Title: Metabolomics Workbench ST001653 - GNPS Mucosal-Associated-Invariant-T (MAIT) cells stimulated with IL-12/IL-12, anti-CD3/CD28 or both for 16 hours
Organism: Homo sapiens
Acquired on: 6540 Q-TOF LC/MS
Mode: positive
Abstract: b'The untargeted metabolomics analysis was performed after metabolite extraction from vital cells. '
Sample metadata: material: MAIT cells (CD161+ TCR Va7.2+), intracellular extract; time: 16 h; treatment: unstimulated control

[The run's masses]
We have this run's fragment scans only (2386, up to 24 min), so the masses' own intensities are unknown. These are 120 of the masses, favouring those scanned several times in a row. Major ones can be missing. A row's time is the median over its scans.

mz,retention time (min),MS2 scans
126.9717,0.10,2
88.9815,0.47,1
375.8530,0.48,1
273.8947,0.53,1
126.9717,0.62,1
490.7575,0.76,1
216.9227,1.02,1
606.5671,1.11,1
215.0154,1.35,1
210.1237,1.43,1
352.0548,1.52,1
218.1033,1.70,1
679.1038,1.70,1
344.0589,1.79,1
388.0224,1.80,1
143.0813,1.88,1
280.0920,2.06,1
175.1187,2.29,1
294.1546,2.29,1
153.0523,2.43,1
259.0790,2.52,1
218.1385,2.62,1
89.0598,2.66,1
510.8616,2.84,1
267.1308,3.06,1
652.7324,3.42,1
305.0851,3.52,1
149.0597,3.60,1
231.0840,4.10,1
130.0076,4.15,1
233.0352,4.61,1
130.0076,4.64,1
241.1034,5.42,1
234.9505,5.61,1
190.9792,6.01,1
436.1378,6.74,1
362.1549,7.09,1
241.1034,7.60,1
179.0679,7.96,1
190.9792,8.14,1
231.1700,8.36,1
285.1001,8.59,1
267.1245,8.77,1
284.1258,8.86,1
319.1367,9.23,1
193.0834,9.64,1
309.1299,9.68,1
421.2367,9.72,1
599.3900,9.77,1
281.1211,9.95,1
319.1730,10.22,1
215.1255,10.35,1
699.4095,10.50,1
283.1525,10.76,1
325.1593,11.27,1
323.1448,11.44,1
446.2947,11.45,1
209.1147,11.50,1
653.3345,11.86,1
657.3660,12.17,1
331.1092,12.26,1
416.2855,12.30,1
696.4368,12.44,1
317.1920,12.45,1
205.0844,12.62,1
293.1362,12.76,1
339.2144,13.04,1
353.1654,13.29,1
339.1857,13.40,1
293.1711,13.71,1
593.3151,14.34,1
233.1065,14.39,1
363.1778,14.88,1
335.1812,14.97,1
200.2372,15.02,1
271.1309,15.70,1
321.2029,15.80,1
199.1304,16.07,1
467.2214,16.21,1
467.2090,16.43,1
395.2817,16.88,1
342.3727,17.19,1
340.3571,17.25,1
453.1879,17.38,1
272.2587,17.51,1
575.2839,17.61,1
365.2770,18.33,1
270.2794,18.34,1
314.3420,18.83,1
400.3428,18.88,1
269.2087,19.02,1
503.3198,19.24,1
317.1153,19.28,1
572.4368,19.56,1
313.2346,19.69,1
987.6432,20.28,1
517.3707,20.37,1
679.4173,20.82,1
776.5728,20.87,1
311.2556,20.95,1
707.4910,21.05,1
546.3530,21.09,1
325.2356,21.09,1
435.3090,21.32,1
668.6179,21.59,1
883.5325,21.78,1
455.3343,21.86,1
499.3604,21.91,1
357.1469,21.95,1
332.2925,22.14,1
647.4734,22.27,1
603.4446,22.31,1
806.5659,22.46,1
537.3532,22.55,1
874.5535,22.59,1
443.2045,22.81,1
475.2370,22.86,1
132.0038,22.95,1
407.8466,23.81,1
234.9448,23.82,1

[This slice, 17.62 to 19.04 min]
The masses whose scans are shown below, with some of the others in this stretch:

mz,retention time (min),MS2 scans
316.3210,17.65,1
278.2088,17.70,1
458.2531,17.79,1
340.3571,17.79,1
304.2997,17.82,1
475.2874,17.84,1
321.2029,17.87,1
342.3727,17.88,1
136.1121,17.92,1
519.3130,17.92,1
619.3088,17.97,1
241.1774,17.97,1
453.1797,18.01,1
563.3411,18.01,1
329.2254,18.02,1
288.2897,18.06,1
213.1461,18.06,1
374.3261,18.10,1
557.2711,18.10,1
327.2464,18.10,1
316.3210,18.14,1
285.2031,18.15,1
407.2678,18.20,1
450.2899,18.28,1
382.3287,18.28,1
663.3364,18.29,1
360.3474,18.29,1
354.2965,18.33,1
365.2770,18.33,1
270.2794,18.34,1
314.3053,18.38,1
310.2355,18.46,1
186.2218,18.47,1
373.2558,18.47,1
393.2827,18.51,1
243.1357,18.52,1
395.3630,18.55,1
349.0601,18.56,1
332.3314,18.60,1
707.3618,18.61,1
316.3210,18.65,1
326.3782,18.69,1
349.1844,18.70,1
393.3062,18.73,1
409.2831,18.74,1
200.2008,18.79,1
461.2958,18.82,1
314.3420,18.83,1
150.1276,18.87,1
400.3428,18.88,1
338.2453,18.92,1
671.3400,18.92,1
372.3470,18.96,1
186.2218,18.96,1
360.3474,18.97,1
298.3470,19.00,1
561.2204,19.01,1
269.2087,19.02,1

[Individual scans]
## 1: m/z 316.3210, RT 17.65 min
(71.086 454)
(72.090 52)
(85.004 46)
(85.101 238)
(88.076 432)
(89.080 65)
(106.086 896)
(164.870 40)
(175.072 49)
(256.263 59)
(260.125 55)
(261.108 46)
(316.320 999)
Composition C19H42NO2+; not identified further.
Peaks: 316.320 C19H42NO2+ precursor; 256.263 C16H34NO+; 85.101 C6H13+; 71.086 C5H11+

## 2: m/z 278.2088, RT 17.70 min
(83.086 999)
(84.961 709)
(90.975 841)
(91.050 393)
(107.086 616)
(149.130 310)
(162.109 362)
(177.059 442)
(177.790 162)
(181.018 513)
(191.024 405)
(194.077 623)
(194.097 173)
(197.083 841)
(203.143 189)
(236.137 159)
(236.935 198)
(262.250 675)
Low-mass fragments fit 83.086 C6H11+. Formula: undetermined. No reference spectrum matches.

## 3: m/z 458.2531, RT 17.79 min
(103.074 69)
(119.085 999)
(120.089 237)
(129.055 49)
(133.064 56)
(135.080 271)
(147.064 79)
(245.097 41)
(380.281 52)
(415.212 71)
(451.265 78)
Best formula C25H33N5O2 as [M+Na]+; not identified further.
Peaks: 415.212 C23H28N4NaO2+; 245.097 C18H13O+; 147.064 C5H8N4Na+; 135.080 C9H11O+; 133.064 C9H9O+; 119.085 C9H11+

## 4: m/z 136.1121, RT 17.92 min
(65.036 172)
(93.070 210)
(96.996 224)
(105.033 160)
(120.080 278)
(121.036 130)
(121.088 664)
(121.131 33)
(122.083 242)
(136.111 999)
Composition C9H14N+; not identified further.
Peaks: 136.111 C9H14N+ precursor; 121.088 C8H11N+•; 120.080 C8H10N+; 93.070 C7H9+

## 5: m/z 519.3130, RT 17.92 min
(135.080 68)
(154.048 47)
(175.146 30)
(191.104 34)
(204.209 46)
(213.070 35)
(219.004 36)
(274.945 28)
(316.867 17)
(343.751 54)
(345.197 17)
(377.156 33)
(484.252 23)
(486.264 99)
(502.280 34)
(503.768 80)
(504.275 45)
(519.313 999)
Best ion formula, uncertain: C24H48NaO10+. Another ion of the same compound would help confirm this.

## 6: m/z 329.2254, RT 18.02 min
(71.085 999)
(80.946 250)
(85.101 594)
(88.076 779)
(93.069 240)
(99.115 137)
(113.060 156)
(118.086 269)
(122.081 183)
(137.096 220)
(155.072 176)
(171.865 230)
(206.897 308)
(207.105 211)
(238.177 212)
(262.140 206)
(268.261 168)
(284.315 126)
Low-mass fragments fit 122.081 C4H12NO3+, 118.086 C5H12NO2+, 88.076 C4H10NO+, 85.101 C6H13+, 71.085 C5H11+. Ranked ion formulas (unconfirmed): C17H33N2O2S+ 0.11. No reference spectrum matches.

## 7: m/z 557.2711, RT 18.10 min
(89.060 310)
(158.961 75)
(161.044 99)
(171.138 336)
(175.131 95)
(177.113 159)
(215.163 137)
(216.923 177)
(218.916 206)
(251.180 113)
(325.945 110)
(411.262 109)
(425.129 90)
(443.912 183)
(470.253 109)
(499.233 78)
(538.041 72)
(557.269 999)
Best ion formula, uncertain: C29H42NaO9+.

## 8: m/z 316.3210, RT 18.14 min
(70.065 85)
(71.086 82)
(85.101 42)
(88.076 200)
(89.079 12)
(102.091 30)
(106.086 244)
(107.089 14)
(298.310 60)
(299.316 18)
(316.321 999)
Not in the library, but it fragments like 2,2'-(Tetradecylimino)diethanol (CCCCCCCCCCCCCCN(CCO)CCO) offset by +14.0157 = +CH2. Likely C19H41NO2, observed as [M+H]+. Probably one more CH2 (methylated form or homolog); the site is not known. The link is tentative.
Peaks: 316.321 C19H42NO2+ precursor; 298.310 C19H40NO+; 106.086 C4H12NO2+; 102.091 C5H12NO+; 88.076 C4H10NO+; 85.101 C6H13+; 71.086 C5H11+; 70.065 C4H8N+

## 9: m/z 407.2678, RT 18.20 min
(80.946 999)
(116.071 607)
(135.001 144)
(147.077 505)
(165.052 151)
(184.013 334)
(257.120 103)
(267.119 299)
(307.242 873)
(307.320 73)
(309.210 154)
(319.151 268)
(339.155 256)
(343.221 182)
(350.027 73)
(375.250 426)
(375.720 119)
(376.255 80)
Low-mass fragments fit 147.077 C5H11N2O3+, 116.071 C5H10NO2+. Formula: undetermined. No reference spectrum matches.

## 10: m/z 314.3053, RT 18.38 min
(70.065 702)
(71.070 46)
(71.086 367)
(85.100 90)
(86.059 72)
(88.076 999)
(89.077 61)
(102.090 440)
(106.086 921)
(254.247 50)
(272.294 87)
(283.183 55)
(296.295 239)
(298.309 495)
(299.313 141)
Composition C19H40NO2+; not identified further.
Peaks: 296.295 C19H38NO+; 272.294 C17H38NO+; 254.247 C16H32NO+; 85.100 C6H13+; 71.086 C5H11+

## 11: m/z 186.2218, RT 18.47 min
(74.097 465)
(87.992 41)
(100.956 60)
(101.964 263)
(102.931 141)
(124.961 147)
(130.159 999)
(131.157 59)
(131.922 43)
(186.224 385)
Composition C12H28N+; not identified further. Class: Organonitrogen compounds.
Peaks: 130.159 C8H20N+; 74.097 C4H12N+

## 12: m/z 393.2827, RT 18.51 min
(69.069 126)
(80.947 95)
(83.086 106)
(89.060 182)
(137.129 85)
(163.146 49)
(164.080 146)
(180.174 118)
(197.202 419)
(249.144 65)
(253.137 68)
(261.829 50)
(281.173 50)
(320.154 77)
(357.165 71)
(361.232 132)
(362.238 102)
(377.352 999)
Low-mass fragments fit 89.060 C4H9O2+, 83.086 C6H11+, 69.069 C5H9+. Possible markers: 89.060 (polyethylene glycol unit). Formula: undetermined. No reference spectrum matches.

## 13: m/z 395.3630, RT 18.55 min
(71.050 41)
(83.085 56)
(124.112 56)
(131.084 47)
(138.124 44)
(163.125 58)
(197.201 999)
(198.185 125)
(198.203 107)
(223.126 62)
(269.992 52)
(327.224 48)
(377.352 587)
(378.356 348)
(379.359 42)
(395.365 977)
Composition C24H47N2O2+; not identified further.
Chance of each structure for C24H46N2O2 [M+H]+: 1,14-diazacyclohexacosane-2,15-dione, O=C1CCCCCCCCCCCNC(=O)CCCCCCCCCCCN1, p=21%; none of these, p=79%
Peaks: 395.365 C24H47N2O2+ precursor; 377.352 C24H45N2O+; 198.185 C12H24NO+; 197.201 C12H25N2+; 124.112 C8H14N+; 83.085 C6H11+; 71.050 C4H7O+

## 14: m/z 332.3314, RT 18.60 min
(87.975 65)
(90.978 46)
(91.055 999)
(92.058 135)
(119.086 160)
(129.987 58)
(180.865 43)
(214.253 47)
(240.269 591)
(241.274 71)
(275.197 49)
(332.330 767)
Benzyl-dimethyl-tetradecylammonium, CCCCCCCCCCCCCC[N+](C)(C)Cc1ccccc1 or a close isomer (C23H42N, [M]+). Class: Benzene and substituted derivatives.
Peaks: 332.330 C23H42N+ precursor; 240.269 C16H34N+; 214.253 C14H32N+; 119.086 C9H11+; 91.055 C7H7+

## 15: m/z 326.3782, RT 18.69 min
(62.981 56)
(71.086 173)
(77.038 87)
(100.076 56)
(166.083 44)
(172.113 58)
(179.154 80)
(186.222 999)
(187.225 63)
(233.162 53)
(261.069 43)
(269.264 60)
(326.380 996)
Composition C22H48N+; not identified further. Class: Organonitrogen compounds.
Peaks: 326.380 C22H48N+ precursor; 186.222 C12H28N+; 71.086 C5H11+

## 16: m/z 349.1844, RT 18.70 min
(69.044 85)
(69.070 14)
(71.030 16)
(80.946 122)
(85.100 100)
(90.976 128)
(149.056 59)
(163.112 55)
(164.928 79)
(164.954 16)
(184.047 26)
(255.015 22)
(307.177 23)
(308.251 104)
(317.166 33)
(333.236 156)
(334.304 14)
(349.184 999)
Low-mass fragments fit 163.112 C11H15O+, 85.100 C6H13+, 69.070 C5H9+, 69.044 C3H5N2+. Formula: undetermined. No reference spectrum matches.

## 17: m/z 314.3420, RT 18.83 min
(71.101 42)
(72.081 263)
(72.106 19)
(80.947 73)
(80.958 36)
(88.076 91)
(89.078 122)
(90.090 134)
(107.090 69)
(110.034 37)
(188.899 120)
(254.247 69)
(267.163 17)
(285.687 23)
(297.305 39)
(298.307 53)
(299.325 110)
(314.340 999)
Best ion formula, uncertain: C20H44NO+. This scan alone may not settle the call.

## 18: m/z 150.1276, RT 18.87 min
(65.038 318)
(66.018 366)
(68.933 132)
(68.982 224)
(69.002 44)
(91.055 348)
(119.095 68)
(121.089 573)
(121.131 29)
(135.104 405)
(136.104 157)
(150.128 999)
Composition C10H16N+; not identified further.
Peaks: 150.128 C10H16N+ precursor; 135.104 C9H13N+•; 121.089 C8H11N+•; 91.055 C7H7+; 65.038 C5H5+

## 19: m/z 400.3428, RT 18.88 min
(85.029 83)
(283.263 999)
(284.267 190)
Composition C23H46NO4+; not identified further.
Peaks: 283.263 C18H35O2+; 85.029 C4H5O2+

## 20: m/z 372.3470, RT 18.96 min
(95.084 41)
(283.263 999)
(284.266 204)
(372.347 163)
Likely 2-hexadecanoyloxyethyl-(2-hydroxyethyl)-dimethylazanium, CCCCCCCCCCCCCCCC(=O)OCC[N+](C)(C)CCO or a close isomer (C22H46NO3, [M]+).
Peaks: 372.347 C22H46NO3+ precursor; 283.263 C18H35O2+

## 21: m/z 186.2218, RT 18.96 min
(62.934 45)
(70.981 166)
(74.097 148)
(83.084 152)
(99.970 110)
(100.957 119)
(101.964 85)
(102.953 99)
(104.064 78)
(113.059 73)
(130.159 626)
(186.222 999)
Composition C12H28N+; not identified further.

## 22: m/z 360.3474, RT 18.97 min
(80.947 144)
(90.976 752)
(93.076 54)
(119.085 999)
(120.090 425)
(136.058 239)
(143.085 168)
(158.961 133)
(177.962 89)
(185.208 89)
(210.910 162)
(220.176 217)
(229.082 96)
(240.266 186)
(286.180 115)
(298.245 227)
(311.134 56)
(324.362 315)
Low-mass fragments fit 143.085 C11H11+, 119.085 C9H11+. Formula: undetermined. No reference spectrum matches.

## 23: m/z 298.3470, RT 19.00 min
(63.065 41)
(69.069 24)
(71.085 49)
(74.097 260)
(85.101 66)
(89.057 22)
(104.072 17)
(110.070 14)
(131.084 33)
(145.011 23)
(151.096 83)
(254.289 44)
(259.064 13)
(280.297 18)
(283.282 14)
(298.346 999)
Composition C20H44N+; not identified further. Class: Organonitrogen compounds.
Peaks: 298.346 C20H44N+ precursor; 85.101 C6H13+; 74.097 C4H12N+; 71.085 C5H11+; 69.069 C5H9+

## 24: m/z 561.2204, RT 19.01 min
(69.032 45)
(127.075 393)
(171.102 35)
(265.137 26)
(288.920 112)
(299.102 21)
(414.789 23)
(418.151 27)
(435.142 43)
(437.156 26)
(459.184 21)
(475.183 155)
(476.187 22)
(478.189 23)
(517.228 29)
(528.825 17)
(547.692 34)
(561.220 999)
Low-mass fragments fit 171.102 C9H15O3+, 127.075 C7H11O2+. Formula: undetermined. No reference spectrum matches.

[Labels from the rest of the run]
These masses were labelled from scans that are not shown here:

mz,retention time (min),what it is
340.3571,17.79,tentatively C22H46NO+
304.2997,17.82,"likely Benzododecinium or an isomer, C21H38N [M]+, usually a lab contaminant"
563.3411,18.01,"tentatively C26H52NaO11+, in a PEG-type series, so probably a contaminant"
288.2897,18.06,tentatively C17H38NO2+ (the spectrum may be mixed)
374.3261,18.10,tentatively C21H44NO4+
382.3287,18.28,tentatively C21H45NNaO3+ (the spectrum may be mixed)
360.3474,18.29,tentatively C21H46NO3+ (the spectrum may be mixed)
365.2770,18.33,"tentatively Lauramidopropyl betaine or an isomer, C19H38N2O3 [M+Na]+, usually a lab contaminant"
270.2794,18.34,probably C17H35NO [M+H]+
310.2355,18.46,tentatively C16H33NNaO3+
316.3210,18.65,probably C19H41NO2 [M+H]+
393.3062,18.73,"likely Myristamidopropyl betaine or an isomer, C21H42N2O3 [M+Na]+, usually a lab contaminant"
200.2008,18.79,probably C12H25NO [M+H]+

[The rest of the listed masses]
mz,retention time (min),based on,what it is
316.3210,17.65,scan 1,C19H42NO2+
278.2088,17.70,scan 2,not assigned
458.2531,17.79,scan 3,probably C25H33N5O2 [M+Na]+
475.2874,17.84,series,"probably an ethoxylated polymer, one of a series 44.026 Da apart in neutral mass"
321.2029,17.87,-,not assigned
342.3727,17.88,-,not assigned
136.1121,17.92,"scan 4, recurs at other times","C9H14N+ (perhaps background, or a peak's tail)"
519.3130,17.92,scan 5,"tentatively C24H48NaO10+, in a PEG-type series, so probably a contaminant"
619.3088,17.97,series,"probably an ethoxylated polymer, one of a series 44.026 Da apart in neutral mass"
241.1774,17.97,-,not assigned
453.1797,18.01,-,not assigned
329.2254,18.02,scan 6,not assigned
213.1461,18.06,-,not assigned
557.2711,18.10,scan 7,tentatively C29H42NaO9+
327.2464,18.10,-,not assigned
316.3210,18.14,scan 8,probably C19H41NO2 [M+H]+
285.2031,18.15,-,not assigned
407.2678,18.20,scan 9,not assigned
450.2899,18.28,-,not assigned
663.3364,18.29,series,"probably an ethoxylated polymer, one of a series 44.026 Da apart in neutral mass"
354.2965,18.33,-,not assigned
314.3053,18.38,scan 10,C19H40NO2+
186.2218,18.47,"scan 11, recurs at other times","C12H28N+ (perhaps background, or a peak's tail)"
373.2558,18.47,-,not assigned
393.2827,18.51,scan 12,not assigned
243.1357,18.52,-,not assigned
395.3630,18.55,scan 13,C24H47N2O2+
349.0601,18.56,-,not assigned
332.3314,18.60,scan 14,"Benzyl-dimethyl-tetradecylammonium or an isomer, C23H42N [M]+, usually a lab contaminant"
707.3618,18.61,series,"probably an ethoxylated polymer, one of a series 44.026 Da apart in neutral mass"
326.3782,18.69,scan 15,C22H48N+
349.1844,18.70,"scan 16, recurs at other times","not assigned (perhaps background, or a peak's tail)"
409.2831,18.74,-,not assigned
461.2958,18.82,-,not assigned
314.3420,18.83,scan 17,tentatively C20H44NO+
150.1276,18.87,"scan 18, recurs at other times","C10H16N+ (perhaps background, or a peak's tail)"
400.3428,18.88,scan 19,C23H46NO4+
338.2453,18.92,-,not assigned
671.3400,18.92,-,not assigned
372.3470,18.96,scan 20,"likely 2-hexadecanoyloxyethyl-(2-hydroxyethyl)-dimethylazanium or an isomer, C22H46NO3 [M]+"
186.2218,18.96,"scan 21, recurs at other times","probably C12H28N+ (perhaps background, or a peak's tail)"
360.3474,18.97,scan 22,not assigned
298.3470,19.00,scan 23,C20H44N+
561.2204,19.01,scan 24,not assigned
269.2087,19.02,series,"probably an ethoxylated polymer, one of a series 44.026 Da apart in neutral mass"